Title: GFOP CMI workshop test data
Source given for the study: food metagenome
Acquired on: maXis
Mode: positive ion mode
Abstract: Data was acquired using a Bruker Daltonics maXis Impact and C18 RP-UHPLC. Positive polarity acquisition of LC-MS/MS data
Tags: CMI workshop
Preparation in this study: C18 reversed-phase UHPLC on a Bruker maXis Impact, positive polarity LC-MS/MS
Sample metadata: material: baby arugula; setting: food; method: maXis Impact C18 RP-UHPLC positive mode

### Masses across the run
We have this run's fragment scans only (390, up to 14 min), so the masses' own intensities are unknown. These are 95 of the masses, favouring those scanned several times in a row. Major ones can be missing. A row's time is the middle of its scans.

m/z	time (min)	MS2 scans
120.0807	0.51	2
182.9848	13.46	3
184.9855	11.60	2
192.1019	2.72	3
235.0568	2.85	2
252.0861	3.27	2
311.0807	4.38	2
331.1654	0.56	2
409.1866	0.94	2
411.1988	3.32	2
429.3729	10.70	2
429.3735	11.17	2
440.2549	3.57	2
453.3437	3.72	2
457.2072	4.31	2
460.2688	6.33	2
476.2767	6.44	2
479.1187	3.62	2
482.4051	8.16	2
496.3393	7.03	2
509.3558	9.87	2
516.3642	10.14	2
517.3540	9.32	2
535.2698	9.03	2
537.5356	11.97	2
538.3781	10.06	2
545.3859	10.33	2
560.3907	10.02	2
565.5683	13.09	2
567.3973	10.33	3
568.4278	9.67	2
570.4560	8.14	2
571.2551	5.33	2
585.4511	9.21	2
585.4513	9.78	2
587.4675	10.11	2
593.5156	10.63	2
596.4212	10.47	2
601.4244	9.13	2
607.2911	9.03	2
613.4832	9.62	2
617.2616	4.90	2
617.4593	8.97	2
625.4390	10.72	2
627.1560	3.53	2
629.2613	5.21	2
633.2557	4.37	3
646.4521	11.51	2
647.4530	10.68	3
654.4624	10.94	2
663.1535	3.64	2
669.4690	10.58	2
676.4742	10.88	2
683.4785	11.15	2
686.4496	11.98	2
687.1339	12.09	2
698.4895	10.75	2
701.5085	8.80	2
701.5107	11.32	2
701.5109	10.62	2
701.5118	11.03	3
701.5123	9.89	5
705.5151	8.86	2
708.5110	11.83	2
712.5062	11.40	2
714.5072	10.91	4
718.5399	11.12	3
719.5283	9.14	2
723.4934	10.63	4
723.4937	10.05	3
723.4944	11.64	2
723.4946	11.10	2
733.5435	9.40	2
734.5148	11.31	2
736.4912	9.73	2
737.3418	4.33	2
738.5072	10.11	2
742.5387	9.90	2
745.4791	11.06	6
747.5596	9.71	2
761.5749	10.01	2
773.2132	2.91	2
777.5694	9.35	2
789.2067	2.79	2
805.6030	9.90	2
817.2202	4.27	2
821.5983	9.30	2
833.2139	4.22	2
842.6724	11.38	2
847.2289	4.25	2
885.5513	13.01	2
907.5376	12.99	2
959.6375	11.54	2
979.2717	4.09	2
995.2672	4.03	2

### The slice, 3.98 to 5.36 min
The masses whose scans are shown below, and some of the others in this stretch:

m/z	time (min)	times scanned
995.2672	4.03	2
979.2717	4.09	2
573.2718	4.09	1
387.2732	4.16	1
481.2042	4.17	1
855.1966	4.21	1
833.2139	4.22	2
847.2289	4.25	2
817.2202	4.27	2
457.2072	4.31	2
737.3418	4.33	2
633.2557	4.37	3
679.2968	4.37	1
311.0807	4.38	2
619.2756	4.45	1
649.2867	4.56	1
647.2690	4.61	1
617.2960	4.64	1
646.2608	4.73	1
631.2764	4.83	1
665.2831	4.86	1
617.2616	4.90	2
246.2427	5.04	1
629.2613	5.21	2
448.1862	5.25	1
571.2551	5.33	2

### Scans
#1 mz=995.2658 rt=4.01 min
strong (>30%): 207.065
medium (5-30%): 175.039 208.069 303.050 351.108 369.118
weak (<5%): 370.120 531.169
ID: C44H51O26+; most likely C44H50O26 as [M+H]+. No structure assigned. (p = 0.95).
Assigned peaks: 175.039 = C10H7O3+; 207.065 = C11H11O4+; 303.050 = C15H11O7+; 351.108 = C17H19O8+; 369.118 = C17H21O9+
Chance of each structure for C44H50O26 [M+H]+: COc1cc(C=CC(=O)OC2C(OC3C(Oc4c(-c5ccc(O)c(O)c5)oc5cc(OC6OC(CO)C(O)C(O)C6O)cc(O)c5c4=O)OC(CO)C(O)C3O)OC(CO)C(O)C2O)cc(OC)c1O, p=13%; COc1cc(C=CC(=O)OCC2OC(OC3C(Oc4c(-c5ccc(O)c(O)c5)oc5cc(OC6OC(CO)C(O)C(O)C6O)cc(O)c5c4=O)OC(CO)C(O)C3O)C(O)C(O)C2O)cc(OC)c1O, p=7%; COc1cc(C=CC(=O)OC2C(OCC3OC(Oc4cc(O)c5c(=O)c(OC6OC(CO)C(O)C(O)C6O)c(-c6ccc(O)c(O)c6)oc5c4)C(O)C(O)C3O)OC(CO)C(O)C2O)cc(OC)c1O, p=6%; COc1cc(C=CC(=O)OCC2OC(OC3C(Oc4c(-c5ccc(O)c(O)c5)oc5cc(O)cc(O)c5c4=O)OC(CO)C(O)C3O)C(OC3OC(CO)C(O)C(O)C3O)C(O)C2O)cc(OC)c1O (in silico), p=3%; not listed, p=71%

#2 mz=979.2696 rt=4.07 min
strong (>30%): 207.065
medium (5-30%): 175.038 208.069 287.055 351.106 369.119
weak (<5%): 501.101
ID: Tentatively COc1cc(C=CC(=O)OC2C(OC3C(Oc4c(-c5ccc(O)cc5)oc5cc(OC6OC(CO)C(O)C(O)C6O)cc(O)c5c4=O)OC(CO)C(O)C3O)OC(CO)C(O)C2O)cc(OC)c1O or a related isomer (C44H50O25, [M+H]+). (p = 0.53).
Assigned peaks: 175.038 = C10H7O3+; 207.065 = C11H11O4+; 287.055 = C15H11O6+; 351.106 = C17H19O8+; 369.119 = C17H21O9+; 501.101 = C24H21O12+
Chance of each structure for C44H50O25 [M+H]+: COc1cc(C=CC(=O)OC2C(OC3C(Oc4c(-c5ccc(O)cc5)oc5cc(OC6OC(CO)C(O)C(O)C6O)cc(O)c5c4=O)OC(CO)C(O)C3O)OC(CO)C(O)C2O)cc(OC)c1O, p=10%; COc1cc(C=CC(=O)OC2C(Oc3c(-c4ccc(O)cc4)oc4cc(OC5OC(CO)C(O)C(O)C5OC5OC(CO)C(O)C(O)C5O)cc(O)c4c3=O)OC(CO)C(O)C2O)cc(OC)c1O, p=10%; COc1cc(C=CC(=O)OCC2OC(OC3C(Oc4c(-c5ccc(O)cc5)oc5cc(OC6OC(CO)C(O)C(O)C6O)cc(O)c5c4=O)OC(CO)C(O)C3O)C(O)C(O)C2O)cc(OC)c1O, p=4%; not listed, p=76%

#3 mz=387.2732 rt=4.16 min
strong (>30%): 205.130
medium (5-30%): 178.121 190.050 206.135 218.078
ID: Ion formula C20H36N4NaO2+; adduct and structure open. (p = 0.98).
Assigned peaks: 178.121 = C9H17NNaO+; 205.130 = C10H18N2NaO+ (loss of C10H18N2O); 218.078 = C8H11N4NaO2+•

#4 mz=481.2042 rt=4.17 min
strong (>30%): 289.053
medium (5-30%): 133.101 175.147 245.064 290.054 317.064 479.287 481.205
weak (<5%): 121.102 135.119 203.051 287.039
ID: C22H34NaO10+; most likely C22H34O10 as [M+Na]+. No structure assigned. (p = 0.94).
Assigned peaks: 133.101 = C10H13+; 287.039 = C11H11O9+ (loss of C11H23NaO); 289.053 = C9H14NaO9+ (loss of C13H20O); 481.205 = precursor

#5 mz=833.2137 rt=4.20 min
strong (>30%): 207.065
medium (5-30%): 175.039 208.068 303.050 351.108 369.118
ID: Tentatively Quercetin 3-(6'''-sinapylglucosyl)(1->2)-galactoside, COc1cc(C=CC(=O)OCC2OC(OC3C(Oc4c(-c5ccc(O)c(O)c5)oc5cc(O)cc(O)c5c4=O)OC(CO)C(O)C3O)C(O)C(O)C2O)cc(OC)c1O or a related isomer (C38H40O21, [M+H]+). (p = 0.53).
Assigned peaks: 175.039 = C10H7O3+; 207.065 = C11H11O4+; 303.050 = C15H11O7+; 351.108 = C17H19O8+; 369.118 = C17H21O9+
Chance of each structure for C38H40O21 [M+H]+: Quercetin 3-(6'''-sinapylglucosyl)(1->2)-galactoside, COc1cc(C=CC(=O)OCC2OC(OC3C(Oc4c(-c5ccc(O)c(O)c5)oc5cc(O)cc(O)c5c4=O)OC(CO)C(O)C3O)C(O)C(O)C2O)cc(OC)c1O, p=22%; COc1cc(C=CC(=O)OC2C(OC3C(Oc4c(-c5ccc(O)c(O)c5)oc5cc(O)cc(O)c5c4=O)OC(CO)C(O)C3O)OC(CO)C(O)C2O)cc(OC)c1O (in silico), p=4%; COc1cc(C=CC(=O)OCC2OC(Oc3c(-c4ccc(O)c(O)c4)oc4cc(O)cc(O)c4c3=O)C(OC3OC(CO)C(O)C(O)C3O)C(O)C2O)cc(OC)c1O (in silico), p=4%; not listed, p=70%

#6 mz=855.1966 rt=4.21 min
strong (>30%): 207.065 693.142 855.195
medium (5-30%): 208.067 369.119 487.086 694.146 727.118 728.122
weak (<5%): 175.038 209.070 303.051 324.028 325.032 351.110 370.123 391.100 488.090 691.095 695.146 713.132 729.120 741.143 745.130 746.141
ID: Comes out with scan 5, and the two masses fit one molecule, C38H40O21, as [M+H]+ there and [M+Na]+ here. That would make the ion C38H40NaO21+.
Assigned peaks: 175.038 = C10H7O3+; 207.065 = C11H11O4+; 303.051 = C15H11O7+; 325.032 = C15H10NaO7+; 369.119 = C17H21O9+; 391.100 = C17H20NaO9+; 693.142 = C32H30NaO16+ (loss of C6H10O5); 855.195 = precursor

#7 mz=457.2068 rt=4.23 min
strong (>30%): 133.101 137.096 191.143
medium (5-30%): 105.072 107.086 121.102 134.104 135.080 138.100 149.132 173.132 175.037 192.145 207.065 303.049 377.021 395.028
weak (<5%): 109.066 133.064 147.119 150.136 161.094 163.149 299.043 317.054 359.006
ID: C22H33O10+; most likely C22H32O10 as [M+H]+. No structure assigned. (p = 0.94). Class: Fatty Acyls.
Assigned peaks: 107.086 = C8H11+; 121.102 = C9H13+; 133.101 = C10H13+; 135.080 = C9H11O+; 137.096 = C9H13O+; 149.132 = C11H17+; 163.149 = C12H19+; 173.132 = C13H17+; 191.143 = C13H19O+; 207.065 = C11H11O4+
Chance of each structure for C22H32O10 [M+H]+: CC1=CC(=O)CC(C)(C)C1C=CC(C)OC1OC(COC(=O)CC(=O)O)C(O)C(O)C1O (in silico), p=21%; not listed, p=79%

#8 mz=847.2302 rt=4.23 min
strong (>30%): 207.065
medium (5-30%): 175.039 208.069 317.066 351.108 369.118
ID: Ion formula C39H43O21+; adduct and structure open. (p = 0.99).
Assigned peaks: 175.039 = C10H7O3+; 207.065 = C11H11O4+; 317.066 = C16H13O7+; 351.108 = C17H19O8+; 369.118 = C17H21O9+

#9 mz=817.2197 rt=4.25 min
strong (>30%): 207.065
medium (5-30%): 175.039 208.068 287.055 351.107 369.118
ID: C38H41O20+; most likely C38H40O20 as [M+H]+. No structure assigned. (p = 0.99).
Assigned peaks: 175.039 = C10H7O3+; 207.065 = C11H11O4+; 287.055 = C15H11O6+; 351.107 = C17H19O8+; 369.118 = C17H21O9+
Chance of each structure for C38H40O20 [M+H]+: COc1cc(C=CC(=O)OC2C(OC3C(Oc4c(-c5ccc(O)cc5)oc5cc(O)cc(O)c5c4=O)OC(CO)C(O)C3O)OC(CO)C(O)C2O)cc(OC)c1O, p=24%; COc1cc(C=CC(=O)OCC2OC(Oc3c(-c4ccc(O)cc4)oc4cc(OC5OC(CO)C(O)C(O)C5O)cc(O)c4c3=O)C(O)C(O)C2O)cc(OC)c1O, p=11%; COc1cc(C=CC(=O)OC2C(Oc3c(-c4ccc(OC5OC(CO)C(O)C(O)C5O)cc4)oc4cc(O)cc(O)c4c3=O)OC(CO)C(O)C2O)cc(OC)c1O, p=6%; COc1cc(C=CC(=O)OC2C(OC3C(CO)OC(Oc4c(-c5ccc(O)cc5)oc5cc(O)cc(O)c5c4=O)C(O)C3O)OC(CO)C(O)C2O)cc(OC)c1O, p=5%; not listed, p=54%

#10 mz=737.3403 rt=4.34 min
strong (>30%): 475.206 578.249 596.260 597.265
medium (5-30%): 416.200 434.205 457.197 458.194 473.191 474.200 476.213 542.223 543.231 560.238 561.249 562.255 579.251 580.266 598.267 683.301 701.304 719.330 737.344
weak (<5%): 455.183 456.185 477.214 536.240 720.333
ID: Mass differences fit H2O to 719.330. Tentative formulas, best first: C36H54N2O12P+ 0.20.

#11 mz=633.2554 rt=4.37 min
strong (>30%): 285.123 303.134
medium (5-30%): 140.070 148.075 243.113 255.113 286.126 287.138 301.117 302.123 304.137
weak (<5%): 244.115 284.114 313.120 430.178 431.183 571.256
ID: C33H37N4O9+; most likely C33H36N4O9 as [M+H]+. No structure assigned. (p = 0.76).
Assigned peaks: 140.070 = C7H10NO2+; 243.113 = C14H15N2O2+; 255.113 = C15H15N2O2+; 285.123 = C16H17N2O3+; 287.138 = C16H19N2O3+; 301.117 = C16H17N2O4+; 303.134 = C16H19N2O4+; 313.120 = C17H17N2O4+

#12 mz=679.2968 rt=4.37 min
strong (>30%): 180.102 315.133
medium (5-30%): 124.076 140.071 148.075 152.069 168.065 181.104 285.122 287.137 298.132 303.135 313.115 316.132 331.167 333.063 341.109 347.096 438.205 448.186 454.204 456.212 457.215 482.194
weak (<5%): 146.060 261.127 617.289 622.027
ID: Fragments with one fitting formula: 140.071 C7H10NO2+, 124.076 C7H10NO+.

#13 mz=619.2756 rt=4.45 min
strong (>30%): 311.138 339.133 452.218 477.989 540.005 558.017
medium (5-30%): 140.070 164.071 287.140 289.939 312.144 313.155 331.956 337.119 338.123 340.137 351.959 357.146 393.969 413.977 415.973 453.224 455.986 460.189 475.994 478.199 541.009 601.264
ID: C33H39N4O8+; most likely C33H38N4O8 as [M+H]+. No structure assigned. Much of the strong signal is not assigned to this ion.

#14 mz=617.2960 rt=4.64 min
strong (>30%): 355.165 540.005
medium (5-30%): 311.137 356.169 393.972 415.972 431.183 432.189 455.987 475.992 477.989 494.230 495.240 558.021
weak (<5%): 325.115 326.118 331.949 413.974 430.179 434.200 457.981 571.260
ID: C34H41N4O7+; most likely C34H40N4O7 as [M+H]+. No structure assigned. (p = 0.93). Class: Tetrapyrroles and derivatives.
Assigned peaks: 311.137 = C18H19N2O3+; 355.165 = C20H23N2O4+

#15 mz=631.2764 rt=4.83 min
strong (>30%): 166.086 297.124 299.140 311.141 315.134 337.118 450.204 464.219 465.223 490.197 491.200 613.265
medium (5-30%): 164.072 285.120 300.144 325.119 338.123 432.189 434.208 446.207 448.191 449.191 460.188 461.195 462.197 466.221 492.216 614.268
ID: C34H39N4O8+; most likely C34H38N4O8 as [M+H]+. No structure assigned. (p = 0.95).
Assigned peaks: 166.086 = C9H12NO2+; 285.120 = C11H17N4O5+; 297.124 = C17H17N2O3+; 299.140 = C17H19N2O3+; 311.141 = C21H17N3+•; 315.134 = C17H19N2O4+; 325.119 = C18H17N2O4+; 337.118 = C19H17N2O4+; 432.189 = C22H28N2O7+•; 434.208 = C25H28N3O4+ (loss of C9H11NO4); 446.207 = C26H28N3O4+ (loss of C8H11NO4); 448.191 = C30H26NO3+ (loss of C4H13N3O5); 449.191 = C22H29N2O8+ (loss of C12H10N2); 461.195 = C28H29O6+ (loss of C6H10N4O2); 462.197 = C23H30N2O8+•; 464.219 = C26H30N3O5+ (loss of C8H9NO3); 490.197 = C27H28N3O6+ (loss of C7H11NO2); 492.216 = C32H30NO4+ (loss of C2H9N3O4); 613.265 = C34H37N4O7+ (loss of H2O)
Chance of each structure for C34H38N4O8 [M+H]+: Brassica napus non-fluorescent chlorophyll catabolite 3, C=CC1=C(C)C(Cc2[nH]c(C3c4[nH]c(Cc5[nH]c(C=O)c(C)c5CCO)c(C)c4C(=O)C3C(=O)O)c(CCC(=O)O)c2C)NC1=O, p=42%; not listed, p=58%

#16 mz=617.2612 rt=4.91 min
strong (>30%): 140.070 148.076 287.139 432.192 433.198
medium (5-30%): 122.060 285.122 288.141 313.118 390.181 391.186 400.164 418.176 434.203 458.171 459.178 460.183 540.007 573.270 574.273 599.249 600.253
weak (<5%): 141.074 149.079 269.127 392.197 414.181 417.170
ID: C33H37N4O8+; most likely C33H36N4O8 as [M+H]+. No structure assigned. (p = 0.88).
Assigned peaks: 122.060 = C7H8NO+; 140.070 = C7H10NO2+; 148.076 = C9H10NO+; 269.127 = C16H17N2O2+; 285.122 = C16H17N2O3+; 287.139 = C16H19N2O3+; 313.118 = C17H17N2O4+; 390.181 = C23H24N3O3+; 391.186 = C20H27N2O6+; 392.197 = C23H26N3O3+; 400.164 = C24H22N3O3+; 414.181 = C25H24N3O3+; 417.170 = C26H25O5+; 418.176 = C24H24N3O4+ (loss of C9H13NO4); 432.192 = C25H26N3O4+ (loss of C8H11NO4); 433.198 = C22H29N2O7+ (loss of C11H8N2O); 458.171 = C26H24N3O5+ (loss of C7H13NO3); 573.270 = C32H37N4O6+ (loss of CO2); 599.249 = C33H35N4O7+ (loss of H2O)

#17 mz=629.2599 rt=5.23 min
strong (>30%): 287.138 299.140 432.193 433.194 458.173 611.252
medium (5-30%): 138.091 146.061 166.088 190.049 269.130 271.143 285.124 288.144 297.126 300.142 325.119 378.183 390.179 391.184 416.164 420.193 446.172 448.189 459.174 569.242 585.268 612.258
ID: C34H37N4O8+; most likely C34H36N4O8 as [M+H]+. No structure assigned. (p = 0.99). Class: Tetrapyrroles and derivatives.
Assigned peaks: 138.091 = C8H12NO+; 146.061 = C9H8NO+; 190.049 = C10H8NO3+; 271.143 = C16H19N2O2+; 285.124 = C16H17N2O3+; 287.138 = C16H19N2O3+; 299.140 = C17H19N2O3+; 325.119 = C18H17N2O4+; 416.164 = C29H22NO2+; 420.193 = C24H26N3O4+; 432.193 = C25H26N3O4+ (loss of C9H11NO4); 459.174 = C23H27N2O8+ (loss of C11H10N2); 569.242 = C32H33N4O6+ (loss of C2H4O2); 585.268 = C33H37N4O6+ (loss of CO2); 611.252 = C34H35N4O7+ (loss of H2O)
Chance of each structure for C34H36N4O8 [M+H]+: C=CC1=C(C)C(=Cc2[nH]c(C3c4[nH]c(Cc5[nH]c(C=O)c(C)c5CCO)c(C)c4C(=O)C3C(=O)O)c(CCC(=O)O)c2C)NC1=O (in silico), p=20%; not listed, p=80%

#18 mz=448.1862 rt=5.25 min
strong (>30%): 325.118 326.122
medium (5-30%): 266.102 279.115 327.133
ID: Ion formula probably C25H26N3O5+. (p = 0.72).
Assigned peaks: 266.102 = C13H16NO5+ (loss of C12H10N2); 325.118 = C18H17N2O4+ (loss of C7H9NO); 327.133 = C18H19N2O4+ (loss of C7H7NO)

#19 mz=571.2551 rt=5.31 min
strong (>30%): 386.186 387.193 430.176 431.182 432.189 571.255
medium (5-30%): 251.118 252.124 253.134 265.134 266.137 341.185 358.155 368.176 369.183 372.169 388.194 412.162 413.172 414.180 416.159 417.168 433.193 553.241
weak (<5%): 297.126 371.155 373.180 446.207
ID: Ion formula probably C32H35N4O6+. (p = 0.62). Class: Tetrapyrroles and derivatives.
Assigned peaks: 251.118 = C16H15N2O+; 252.124 = C13H18NO4+; 253.134 = C16H17N2O+; 265.134 = C17H17N2O+; 341.185 = C20H25N2O3+; 358.155 = C22H20N3O2+; 368.176 = C24H22N3O+; 369.183 = C21H25N2O4+; 372.169 = C23H22N3O2+ (loss of C9H13NO4); 373.180 = C25H25O3+ (loss of C7H10N4O3); 386.186 = C24H24N3O2+ (loss of C8H11NO4); 387.193 = C21H27N2O5+ (loss of C11H8N2O); 413.172 = C22H25N2O6+ (loss of C10H10N2); 414.180 = C25H24N3O3+ (loss of C7H11NO3); 416.159 = C24H22N3O4+ (loss of C8H13NO2); 430.176 = C25H24N3O4+ (loss of C7H11NO2); 431.182 = C25H25N3O4+•; 446.207 = C26H28N3O4+ (loss of C6H7NO2); 571.255 = precursor

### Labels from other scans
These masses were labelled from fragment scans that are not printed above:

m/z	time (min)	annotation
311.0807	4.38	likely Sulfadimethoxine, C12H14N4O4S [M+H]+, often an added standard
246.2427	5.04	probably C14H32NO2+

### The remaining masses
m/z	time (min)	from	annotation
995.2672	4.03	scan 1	probably C44H50O26 [M+H]+
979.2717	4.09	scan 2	tentatively COc1cc(C=CC(=O)OC2C(OC3C(Oc4c(-c5ccc(O)cc5)oc5cc(OC6OC(CO)C(O)C(O)C6O)cc(O)c5c4=O)OC(CO)C(O)C3O)OC(CO)C(O)C2O)cc(OC)c1O or an isomer, C44H50O25 [M+H]+
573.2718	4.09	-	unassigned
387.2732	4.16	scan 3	C20H36N4NaO2+
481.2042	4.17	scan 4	probably C22H34O10 [M+Na]+
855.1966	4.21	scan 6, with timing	probably [M+Na]+ of the molecule that gives 833.2139 (C38H40O21)
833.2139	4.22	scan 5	tentatively Quercetin 3-(6'''-sinapylglucosyl)(1->2)-galactoside or an isomer, C38H40O21 [M+H]+
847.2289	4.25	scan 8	C39H43O21+
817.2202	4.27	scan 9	probably C38H40O20 [M+H]+
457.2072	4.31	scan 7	probably C22H32O10 [M+H]+
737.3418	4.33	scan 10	unassigned
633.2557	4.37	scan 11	probably C33H36N4O9 [M+H]+
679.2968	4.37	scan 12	unassigned
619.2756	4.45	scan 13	probably C33H38N4O8 [M+H]+ (the spectrum may be mixed)
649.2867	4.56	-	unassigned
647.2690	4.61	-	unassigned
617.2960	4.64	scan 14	probably C34H40N4O7 [M+H]+
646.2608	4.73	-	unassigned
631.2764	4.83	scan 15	probably C34H38N4O8 [M+H]+
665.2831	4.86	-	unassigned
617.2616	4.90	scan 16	probably C33H36N4O8 [M+H]+
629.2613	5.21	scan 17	probably C34H36N4O8 [M+H]+
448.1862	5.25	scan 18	tentatively C25H26N3O5+
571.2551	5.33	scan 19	tentatively C32H35N4O6+

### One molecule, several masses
- At 4.22 min, 2 masses probably come from one molecule, tentatively Quercetin 3-(6'''-sinapylglucosyl)(1->2)-galactoside or an isomer (C38H40O21): 833.2139 [M+H]+ and 855.1966 [M+Na]+.